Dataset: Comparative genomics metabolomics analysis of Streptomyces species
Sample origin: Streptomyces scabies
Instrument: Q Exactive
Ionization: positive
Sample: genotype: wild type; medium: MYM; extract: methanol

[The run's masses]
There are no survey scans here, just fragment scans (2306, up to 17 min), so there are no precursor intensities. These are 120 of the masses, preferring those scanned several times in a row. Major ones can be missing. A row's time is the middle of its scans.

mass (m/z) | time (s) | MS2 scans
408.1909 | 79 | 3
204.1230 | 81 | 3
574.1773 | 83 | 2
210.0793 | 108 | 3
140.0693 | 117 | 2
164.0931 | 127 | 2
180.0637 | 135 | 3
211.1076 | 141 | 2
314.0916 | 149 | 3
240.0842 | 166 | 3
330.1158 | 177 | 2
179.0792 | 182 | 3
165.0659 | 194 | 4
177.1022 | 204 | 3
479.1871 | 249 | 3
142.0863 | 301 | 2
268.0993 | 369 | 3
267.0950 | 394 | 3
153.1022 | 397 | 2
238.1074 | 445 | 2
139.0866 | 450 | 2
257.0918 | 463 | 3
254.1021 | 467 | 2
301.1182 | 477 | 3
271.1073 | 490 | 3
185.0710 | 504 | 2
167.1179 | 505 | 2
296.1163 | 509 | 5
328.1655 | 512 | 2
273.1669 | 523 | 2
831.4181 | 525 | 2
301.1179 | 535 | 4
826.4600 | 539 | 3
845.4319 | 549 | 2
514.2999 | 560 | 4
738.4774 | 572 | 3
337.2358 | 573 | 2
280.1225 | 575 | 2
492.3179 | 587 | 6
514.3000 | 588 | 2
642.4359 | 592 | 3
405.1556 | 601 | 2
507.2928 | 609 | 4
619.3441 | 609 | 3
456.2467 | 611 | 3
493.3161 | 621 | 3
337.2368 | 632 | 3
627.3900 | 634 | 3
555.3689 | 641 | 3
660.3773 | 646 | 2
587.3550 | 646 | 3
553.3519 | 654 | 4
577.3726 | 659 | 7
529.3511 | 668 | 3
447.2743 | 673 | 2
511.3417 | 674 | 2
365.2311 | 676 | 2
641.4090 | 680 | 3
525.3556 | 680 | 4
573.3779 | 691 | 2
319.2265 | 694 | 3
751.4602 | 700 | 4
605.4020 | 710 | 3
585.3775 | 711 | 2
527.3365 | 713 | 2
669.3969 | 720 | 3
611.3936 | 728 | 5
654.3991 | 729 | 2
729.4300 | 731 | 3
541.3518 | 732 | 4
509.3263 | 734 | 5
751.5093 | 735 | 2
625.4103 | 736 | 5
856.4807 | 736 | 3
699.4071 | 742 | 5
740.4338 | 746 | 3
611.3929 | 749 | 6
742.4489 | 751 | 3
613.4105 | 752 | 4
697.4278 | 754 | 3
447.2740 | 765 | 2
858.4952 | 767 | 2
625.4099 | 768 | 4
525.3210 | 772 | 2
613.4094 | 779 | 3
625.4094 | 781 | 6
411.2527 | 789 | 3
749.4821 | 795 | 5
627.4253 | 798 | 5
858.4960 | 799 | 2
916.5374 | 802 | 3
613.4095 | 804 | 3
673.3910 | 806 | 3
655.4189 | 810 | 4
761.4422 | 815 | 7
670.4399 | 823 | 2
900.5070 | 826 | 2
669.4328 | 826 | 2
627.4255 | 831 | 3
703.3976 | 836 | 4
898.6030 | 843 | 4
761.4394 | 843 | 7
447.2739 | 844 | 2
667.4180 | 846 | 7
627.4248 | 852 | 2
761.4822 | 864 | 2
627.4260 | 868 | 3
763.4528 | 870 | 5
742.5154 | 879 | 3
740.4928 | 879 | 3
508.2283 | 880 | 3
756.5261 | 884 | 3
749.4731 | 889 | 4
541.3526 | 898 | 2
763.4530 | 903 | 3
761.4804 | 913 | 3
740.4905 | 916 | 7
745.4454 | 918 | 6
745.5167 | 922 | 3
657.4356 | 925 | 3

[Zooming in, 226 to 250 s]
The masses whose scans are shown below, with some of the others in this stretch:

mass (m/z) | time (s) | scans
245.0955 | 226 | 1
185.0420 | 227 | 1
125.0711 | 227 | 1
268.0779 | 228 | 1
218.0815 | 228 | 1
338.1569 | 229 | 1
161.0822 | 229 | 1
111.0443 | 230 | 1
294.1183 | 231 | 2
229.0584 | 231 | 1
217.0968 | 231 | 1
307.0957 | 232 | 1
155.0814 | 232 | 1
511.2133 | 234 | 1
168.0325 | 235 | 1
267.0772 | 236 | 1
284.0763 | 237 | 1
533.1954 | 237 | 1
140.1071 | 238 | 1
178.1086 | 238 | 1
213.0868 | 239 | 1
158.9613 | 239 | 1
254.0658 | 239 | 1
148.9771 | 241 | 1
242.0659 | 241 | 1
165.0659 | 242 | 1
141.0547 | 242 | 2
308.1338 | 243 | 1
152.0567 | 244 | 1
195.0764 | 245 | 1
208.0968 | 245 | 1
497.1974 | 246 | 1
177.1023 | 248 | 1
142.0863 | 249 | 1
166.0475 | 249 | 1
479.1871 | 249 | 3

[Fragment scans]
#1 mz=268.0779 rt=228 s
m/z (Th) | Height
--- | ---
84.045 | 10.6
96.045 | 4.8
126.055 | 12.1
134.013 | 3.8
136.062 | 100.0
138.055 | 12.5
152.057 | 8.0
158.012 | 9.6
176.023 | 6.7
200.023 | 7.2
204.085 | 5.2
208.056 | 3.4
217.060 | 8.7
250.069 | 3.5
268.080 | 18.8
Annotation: By mass alone: 138.055 C7H8NO2+, 136.062 C5H6N5+, 126.055 C6H8NO2+, 84.045 C4H6NO+. Commonly read as 136.062 (protonated adenine), though other structures fit.

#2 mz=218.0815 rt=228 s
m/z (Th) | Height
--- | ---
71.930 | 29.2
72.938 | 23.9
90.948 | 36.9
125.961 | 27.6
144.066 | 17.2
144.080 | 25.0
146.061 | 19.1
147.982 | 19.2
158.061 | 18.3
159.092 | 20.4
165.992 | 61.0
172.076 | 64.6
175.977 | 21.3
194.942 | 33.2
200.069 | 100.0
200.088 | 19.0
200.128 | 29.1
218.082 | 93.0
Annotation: Ion formula C12H12NO3+; adduct and structure open. A better scan would help confirm this. Some main peaks are unassigned, so the spectrum may be mixed.

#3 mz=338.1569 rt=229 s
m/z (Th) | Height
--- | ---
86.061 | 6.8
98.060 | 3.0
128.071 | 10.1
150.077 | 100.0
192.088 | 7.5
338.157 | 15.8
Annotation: Ion C13H20N7O4+, likely [M+H]+ of C13H19N7O4; structure open.
Peak formulas, by exact mass:
- 338.157 precursor
- 192.088 C8H10N5O+
- 150.077 C6H8N5+
- 128.071 C6H10NO2+
- 86.061 C4H8NO+

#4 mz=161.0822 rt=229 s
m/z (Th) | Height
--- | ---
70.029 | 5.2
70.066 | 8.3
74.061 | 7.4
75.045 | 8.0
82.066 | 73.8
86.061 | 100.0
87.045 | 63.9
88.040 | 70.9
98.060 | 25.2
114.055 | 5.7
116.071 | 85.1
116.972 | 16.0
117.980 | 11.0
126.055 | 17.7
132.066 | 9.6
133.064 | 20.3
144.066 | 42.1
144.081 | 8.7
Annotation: By mass alone: 144.081 C10H10N+, 98.060 C5H8NO+, 87.045 C4H7O2+, 86.061 C4H8NO+.

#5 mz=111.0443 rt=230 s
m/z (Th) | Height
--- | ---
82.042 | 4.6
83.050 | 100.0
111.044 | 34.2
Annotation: Ion C6H7O2+, likely [M+H]+ of C6H6O2; structure open.
Chance of each structure for C6H6O2 [M+H]+:
- Hydroquinone, Oc1ccc(O)cc1: 0.09
- Resorcinol, Oc1cccc(O)c1: 0.06
- Catechol, Oc1ccccc1O: 0.06
- 5-Methylfurfural, Cc1ccc(C=O)o1: 0.04
- other: 0.75
Peak formulas, by exact mass:
- 111.044 precursor
- 83.050 C5H7O+ (CO lost)

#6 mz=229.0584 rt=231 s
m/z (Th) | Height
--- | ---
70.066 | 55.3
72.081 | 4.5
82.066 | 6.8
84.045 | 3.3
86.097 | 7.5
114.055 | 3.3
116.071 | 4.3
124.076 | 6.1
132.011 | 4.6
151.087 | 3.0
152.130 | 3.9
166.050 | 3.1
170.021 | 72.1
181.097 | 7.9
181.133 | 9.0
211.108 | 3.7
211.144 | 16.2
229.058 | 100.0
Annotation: Tentative composition C10H10N2NaO3+. This spectrum alone may not be enough to confirm it.
Peak formulas, by exact mass:
- 229.058 precursor
- 170.021 C8H5NNaO2+ (C2H5NO lost)
- 166.050 C8H8NO3+ (C2H2NNa lost)
- 124.076 C7H10NO+
- 114.055 C5H8NO2+
- 84.045 C4H6NO+
- 82.066 C5H8N+
- 70.066 C4H8N+

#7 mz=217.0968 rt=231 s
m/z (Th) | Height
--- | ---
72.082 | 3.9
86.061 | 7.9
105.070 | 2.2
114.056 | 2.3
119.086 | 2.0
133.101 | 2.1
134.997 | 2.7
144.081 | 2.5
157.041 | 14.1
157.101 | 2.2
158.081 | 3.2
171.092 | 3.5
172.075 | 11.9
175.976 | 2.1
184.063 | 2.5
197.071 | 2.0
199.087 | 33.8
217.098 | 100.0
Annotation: Tentative composition C12H13N2O2+.
Peak formulas, by exact mass:
- 217.098 precursor
- 199.087 C12H11N2O+ (H2O lost)
- 172.075 C11H10NO+ (CH3NO lost)
- 171.092 C11H11N2+ (CH2O2 lost)
- 144.081 C10H10N+ (C2H3NO2 lost)
- 133.101 C10H13+ (C2N2O2 lost)
- 119.086 C9H11+ (C3H2N2O2 lost)
- 114.056 C5H8NO2+
- 105.070 C8H9+
- 86.061 C4H8NO+

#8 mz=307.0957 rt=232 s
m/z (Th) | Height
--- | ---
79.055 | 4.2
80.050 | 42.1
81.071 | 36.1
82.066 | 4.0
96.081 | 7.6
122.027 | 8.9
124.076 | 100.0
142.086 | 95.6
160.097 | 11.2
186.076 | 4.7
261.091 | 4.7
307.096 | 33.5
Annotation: Ion C11H19N2O6S+, likely [M+H]+ of C11H18N2O6S; structure open.
Peak formulas, by exact mass:
- 307.096 precursor
- 261.091 C10H17N2O4S+ (CH2O2 lost)
- 186.076 C8H12NO4+
- 160.097 C7H14NO3+
- 142.086 C7H12NO2+
- 124.076 C7H10NO+
- 122.027 C3H8NO2S+
- 96.081 C6H10N+
- 81.071 C6H9+
- 80.050 C5H6N+
- 79.055 C6H7+

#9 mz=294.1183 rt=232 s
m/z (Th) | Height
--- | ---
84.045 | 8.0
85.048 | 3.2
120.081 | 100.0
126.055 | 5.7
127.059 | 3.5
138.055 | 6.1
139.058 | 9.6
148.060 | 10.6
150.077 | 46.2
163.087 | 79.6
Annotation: Ion formula C11H20NO8+; adduct and structure open. A better scan would help confirm this.

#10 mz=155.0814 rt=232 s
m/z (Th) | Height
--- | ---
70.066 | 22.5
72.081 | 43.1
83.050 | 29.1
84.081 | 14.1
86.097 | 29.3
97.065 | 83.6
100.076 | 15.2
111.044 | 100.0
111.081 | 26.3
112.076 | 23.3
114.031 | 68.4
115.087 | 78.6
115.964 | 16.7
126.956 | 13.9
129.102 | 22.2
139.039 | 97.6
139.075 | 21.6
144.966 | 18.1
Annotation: Tentative composition C7H11N2O2+.
Peak formulas, by exact mass:
- 112.076 C6H10NO+ (HNCO lost)
- 111.044 C6H7O2+ (CH4N2 lost)
- 100.076 C5H10NO+ (C2HNO lost)
- 97.065 C6H9O+ (CH2N2O lost)
- 84.081 C5H10N+ (C2HNO2 lost)
- 83.050 C5H7O+ (C2H4N2O lost)
- 72.081 C4H10N+ (C3HNO2 lost)
- 70.066 C4H8N+ (C3H3NO2 lost)

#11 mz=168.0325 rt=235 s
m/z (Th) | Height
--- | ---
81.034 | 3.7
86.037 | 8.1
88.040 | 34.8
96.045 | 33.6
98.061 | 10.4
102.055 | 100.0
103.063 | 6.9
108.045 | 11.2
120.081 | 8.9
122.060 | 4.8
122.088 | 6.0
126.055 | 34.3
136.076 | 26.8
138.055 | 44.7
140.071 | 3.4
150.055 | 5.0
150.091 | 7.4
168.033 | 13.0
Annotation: By mass alone: 102.055 C4H8NO2+, 88.040 C3H6NO2+.

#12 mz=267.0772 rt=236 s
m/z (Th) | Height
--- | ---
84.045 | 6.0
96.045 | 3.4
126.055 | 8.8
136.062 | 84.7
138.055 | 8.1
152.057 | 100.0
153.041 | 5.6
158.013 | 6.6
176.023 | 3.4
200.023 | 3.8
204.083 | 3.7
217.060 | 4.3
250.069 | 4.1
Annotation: Tentative composition C10H16N2NaO3S+. This ion alone may not settle the call.
Peak formulas, by exact mass:
- 138.055 C7H8NO2+
- 126.055 C6H8NO2+
- 84.045 C4H6NO+

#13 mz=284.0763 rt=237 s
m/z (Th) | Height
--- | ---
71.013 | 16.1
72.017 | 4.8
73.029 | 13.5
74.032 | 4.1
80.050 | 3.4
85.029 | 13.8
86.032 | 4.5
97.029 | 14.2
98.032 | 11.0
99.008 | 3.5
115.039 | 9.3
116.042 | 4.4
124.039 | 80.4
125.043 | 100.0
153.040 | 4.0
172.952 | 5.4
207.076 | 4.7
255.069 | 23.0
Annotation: By mass alone: 124.039 C6H6NO2+, 115.039 C5H7O3+, 97.029 C5H5O2+, 85.029 C4H5O2+.

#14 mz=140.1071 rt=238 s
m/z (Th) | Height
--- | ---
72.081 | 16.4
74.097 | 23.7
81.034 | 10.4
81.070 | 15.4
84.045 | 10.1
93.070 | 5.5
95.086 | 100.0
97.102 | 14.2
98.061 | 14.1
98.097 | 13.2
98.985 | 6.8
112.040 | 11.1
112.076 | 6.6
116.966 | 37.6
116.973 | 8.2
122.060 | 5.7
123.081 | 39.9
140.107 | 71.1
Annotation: Ion C8H14NO+, likely [M+H]+ of C8H13NO; structure open.
Peak formulas, by exact mass:
- 140.107 precursor
- 123.081 C8H11O+ (NH3 lost)
- 112.076 C6H10NO+ (C2H4 lost)
- 98.097 C6H12N+ (C2H2O lost)
- 98.061 C5H8NO+ (C3H6 lost)
- 97.102 C7H13+ (HNCO lost)
- 95.086 C7H11+ (CH3NO lost)
- 93.070 C7H9+ (CH5NO lost)
- 84.045 C4H6NO+ (C4H8 lost)
- 81.070 C6H9+ (C2H5NO lost)
- 81.034 C5H5O+ (C3H9N lost)
- 74.097 C4H12N+ (C4H2O lost)
- 72.081 C4H10N+ (C4H4O lost)

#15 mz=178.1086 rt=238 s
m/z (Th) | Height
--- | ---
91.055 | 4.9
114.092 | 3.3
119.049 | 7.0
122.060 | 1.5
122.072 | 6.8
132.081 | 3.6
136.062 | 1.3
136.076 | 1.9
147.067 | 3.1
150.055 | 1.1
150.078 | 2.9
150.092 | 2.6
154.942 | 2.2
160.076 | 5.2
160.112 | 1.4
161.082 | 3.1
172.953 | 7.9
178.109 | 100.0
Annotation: Ion C8H12N5+, likely [M+H]+ of C8H11N5; structure open.

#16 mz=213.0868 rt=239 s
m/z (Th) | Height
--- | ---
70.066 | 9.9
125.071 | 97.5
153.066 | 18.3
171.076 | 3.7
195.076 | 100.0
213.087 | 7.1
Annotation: [M+H]+ of C9H12N2O4; a weak lead is O=C(O)CC1NC(=O)C2CCCN2C1=O or something close to it.
Peak formulas, by exact mass:
- 213.087 precursor
- 195.076 C9H11N2O3+ (H2O lost)
- 153.066 C7H9N2O2+ (C2H4O2 lost)
- 125.071 C6H9N2O+ (C3H4O3 lost)
- 70.066 C4H8N+

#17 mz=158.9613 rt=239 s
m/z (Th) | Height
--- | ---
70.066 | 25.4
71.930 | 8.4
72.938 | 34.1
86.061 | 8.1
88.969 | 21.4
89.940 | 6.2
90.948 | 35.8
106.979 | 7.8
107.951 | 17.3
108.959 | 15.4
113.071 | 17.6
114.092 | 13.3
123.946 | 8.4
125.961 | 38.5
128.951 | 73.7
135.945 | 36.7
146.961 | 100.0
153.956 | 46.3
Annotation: Likely salt cluster ion.

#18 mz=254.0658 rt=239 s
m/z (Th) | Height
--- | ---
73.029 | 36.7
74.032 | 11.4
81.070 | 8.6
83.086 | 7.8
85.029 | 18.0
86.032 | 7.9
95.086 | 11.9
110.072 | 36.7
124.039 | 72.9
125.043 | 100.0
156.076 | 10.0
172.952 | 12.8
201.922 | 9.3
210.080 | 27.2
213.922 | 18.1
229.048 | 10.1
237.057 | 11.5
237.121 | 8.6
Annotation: By mass alone: 124.039 C6H6NO2+, 95.086 C7H11+, 85.029 C4H5O2+, 81.070 C6H9+.

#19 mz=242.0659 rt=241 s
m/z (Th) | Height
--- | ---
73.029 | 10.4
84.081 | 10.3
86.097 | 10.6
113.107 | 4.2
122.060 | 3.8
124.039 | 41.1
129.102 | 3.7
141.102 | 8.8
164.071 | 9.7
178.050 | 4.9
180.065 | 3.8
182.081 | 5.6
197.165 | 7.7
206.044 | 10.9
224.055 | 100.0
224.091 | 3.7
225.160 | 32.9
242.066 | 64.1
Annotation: Ion formula C10H12NO6+; adduct and structure open.
Peak formulas, by exact mass:
- 242.066 precursor
- 224.055 C10H10NO5+ (H2O lost)
- 206.044 C10H8NO4+ (2 H2O lost)
- 178.050 C9H8NO3+ (CH2O2 + H2O lost)
- 164.071 C9H10NO2+ (CH2O4 lost)
- 124.039 C6H6NO2+
- 73.029 C3H5O2+

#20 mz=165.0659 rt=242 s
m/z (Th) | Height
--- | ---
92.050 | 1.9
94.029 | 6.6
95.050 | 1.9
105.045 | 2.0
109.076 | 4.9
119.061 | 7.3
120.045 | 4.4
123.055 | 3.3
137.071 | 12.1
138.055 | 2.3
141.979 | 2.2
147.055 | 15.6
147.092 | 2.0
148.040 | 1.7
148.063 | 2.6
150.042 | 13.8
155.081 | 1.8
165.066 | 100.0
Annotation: Ion formula C8H9N2O2+; adduct and structure open.
Peak formulas, by exact mass:
- 165.066 precursor
- 150.042 C7H6N2O2+•
- 148.063 C8H8N2O+•
- 148.040 C8H6NO2+ (NH3 lost)
- 147.055 C8H7N2O+ (H2O lost)
- 138.055 C7H8NO2+ (HCN lost)
- 137.071 C7H9N2O+ (CO lost)
- 123.055 C6H7N2O+ (C2H2O lost)
- 120.045 C7H6NO+ (CH3NO lost)
- 119.061 C7H7N2+ (CH2O2 lost)
- 109.076 C6H9N2+ (C2O2 lost)
- 105.045 C6H5N2+ (C2H4O2 lost)
- 95.050 C6H7O+ (C2H2N2O lost)
- 94.029 C5H4NO+ (C3H5NO lost)
- 92.050 C6H6N+ (C2H3NO2 lost)

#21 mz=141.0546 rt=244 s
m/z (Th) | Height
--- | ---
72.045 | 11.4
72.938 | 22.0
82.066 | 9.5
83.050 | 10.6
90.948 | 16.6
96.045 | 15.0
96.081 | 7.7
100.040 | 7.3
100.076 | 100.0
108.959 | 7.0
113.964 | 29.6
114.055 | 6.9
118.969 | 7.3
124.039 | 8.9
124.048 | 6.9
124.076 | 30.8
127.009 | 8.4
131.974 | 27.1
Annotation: Ion C7H9O3+, likely [M+H]+ of C7H8O3; structure open. Some main peaks are unassigned, so the spectrum may be mixed.

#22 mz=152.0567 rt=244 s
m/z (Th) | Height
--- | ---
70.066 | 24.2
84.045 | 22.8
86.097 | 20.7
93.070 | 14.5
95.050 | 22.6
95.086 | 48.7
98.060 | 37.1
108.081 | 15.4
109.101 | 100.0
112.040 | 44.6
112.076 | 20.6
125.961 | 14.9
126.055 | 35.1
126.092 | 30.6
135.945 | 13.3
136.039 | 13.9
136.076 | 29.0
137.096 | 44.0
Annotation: Tentative composition C5H6N5O+. A better scan would help confirm this. Some main peaks are unassigned, so the spectrum may be mixed.

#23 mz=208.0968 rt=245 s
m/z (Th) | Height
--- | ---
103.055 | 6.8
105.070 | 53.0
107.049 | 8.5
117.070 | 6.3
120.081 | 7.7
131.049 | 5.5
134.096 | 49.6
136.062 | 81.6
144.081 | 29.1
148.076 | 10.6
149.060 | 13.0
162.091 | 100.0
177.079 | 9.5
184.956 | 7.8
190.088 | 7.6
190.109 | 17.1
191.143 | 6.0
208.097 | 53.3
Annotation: Ion C11H14NO3+, likely [M+H]+ of C11H13NO3; structure open.
Peak formulas, by exact mass:
- 208.097 precursor
- 162.091 C10H12NO+ (CH2O2 lost)
- 149.060 C9H9O2+ (C2H5NO lost)
- 148.076 C9H10NO+ (C2H4O2 lost)
- 144.081 C10H10N+ (CH2O2 + H2O lost)
- 134.096 C9H12N+ (C2H2O3 lost)
- 131.049 C9H7O+ (C2H7NO2 lost)
- 120.081 C8H10N+ (C3H4O3 lost)
- 117.070 C9H9+ (C2H5NO3 lost)
- 107.049 C7H7O+
- 105.070 C8H9+
- 103.055 C8H7+

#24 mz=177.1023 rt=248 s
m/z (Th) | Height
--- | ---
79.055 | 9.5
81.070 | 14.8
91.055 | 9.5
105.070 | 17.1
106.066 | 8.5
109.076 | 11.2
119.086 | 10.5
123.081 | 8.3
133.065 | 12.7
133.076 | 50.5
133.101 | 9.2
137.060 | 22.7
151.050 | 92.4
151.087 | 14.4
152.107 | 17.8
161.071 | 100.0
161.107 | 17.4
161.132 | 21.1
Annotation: Tentative composition C10H13N2O+.
Peak formulas, by exact mass:
- 161.071 C9H9N2O+ (CH4 lost)
- 151.087 C8H11N2O+ (C2H2 lost)
- 133.076 C8H9N2+ (C2H4O lost)
- 133.065 C9H9O+ (CH4N2 lost)
- 123.081 C8H11O+ (C2H2N2 lost)
- 119.086 C9H11+ (CH2N2O lost)
- 109.076 C6H9N2+ (C4H4O lost)
- 106.066 C7H8N+ (C3H5NO lost)
- 105.070 C8H9+ (C2H4N2O lost)
- 91.055 C7H7+ (C3H6N2O lost)
- 81.070 C6H9+ (C4H4N2O lost)
- 79.055 C6H7+ (C4H6N2O lost)

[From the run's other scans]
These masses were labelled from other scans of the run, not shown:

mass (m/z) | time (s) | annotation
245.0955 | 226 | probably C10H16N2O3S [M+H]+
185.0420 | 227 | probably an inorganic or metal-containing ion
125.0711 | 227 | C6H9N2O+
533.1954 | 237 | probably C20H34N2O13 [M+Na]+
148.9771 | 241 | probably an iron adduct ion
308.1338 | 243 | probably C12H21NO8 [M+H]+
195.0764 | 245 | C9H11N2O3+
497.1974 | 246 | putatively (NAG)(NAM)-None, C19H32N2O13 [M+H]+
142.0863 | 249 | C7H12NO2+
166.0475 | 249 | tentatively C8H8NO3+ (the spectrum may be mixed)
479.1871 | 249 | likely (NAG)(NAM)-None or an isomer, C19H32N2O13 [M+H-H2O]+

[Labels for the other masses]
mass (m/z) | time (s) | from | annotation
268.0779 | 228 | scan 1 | unlabelled
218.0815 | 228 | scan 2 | probably C12H12NO3+ (the spectrum may be mixed)
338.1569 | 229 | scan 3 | probably C13H19N7O4 [M+H]+
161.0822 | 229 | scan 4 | unlabelled
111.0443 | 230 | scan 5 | probably C6H6O2 [M+H]+
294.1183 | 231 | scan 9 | probably C11H20NO8+
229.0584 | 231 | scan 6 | tentatively C10H10N2NaO3+
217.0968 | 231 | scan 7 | tentatively C12H13N2O2+
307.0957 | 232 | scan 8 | probably C11H18N2O6S [M+H]+
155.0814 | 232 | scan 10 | tentatively C7H11N2O2+
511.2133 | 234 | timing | probably [M+H]+ of the molecule that gives 533.1954 (C20H34N2O13)
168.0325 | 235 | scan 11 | unlabelled
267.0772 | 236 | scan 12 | tentatively C10H16N2NaO3S+
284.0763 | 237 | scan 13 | unlabelled
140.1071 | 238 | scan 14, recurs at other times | probably C8H13NO [M+H]+ (perhaps background, or a peak's tail)
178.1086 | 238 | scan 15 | probably C8H11N5 [M+H]+
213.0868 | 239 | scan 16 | tentatively O=C(O)CC1NC(=O)C2CCCN2C1=O or an isomer, C9H12N2O4 [M+H]+
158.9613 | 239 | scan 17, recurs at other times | probably a salt cluster ion (perhaps background, or a peak's tail)
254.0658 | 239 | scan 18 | unlabelled
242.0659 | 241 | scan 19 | C10H12NO6+
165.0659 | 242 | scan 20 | C8H9N2O2+
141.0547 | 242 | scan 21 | probably C7H8O3 [M+H]+ (the spectrum may be mixed)
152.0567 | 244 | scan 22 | tentatively C5H6N5O+ (the spectrum may be mixed)
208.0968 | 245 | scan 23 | probably C11H13NO3 [M+H]+
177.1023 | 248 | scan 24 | tentatively C10H13N2O+

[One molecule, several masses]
- At 237 s, 2 masses probably come from one molecule, C20H34N2O13: 533.1954 [M+Na]+ and 511.2133 [M+H]+.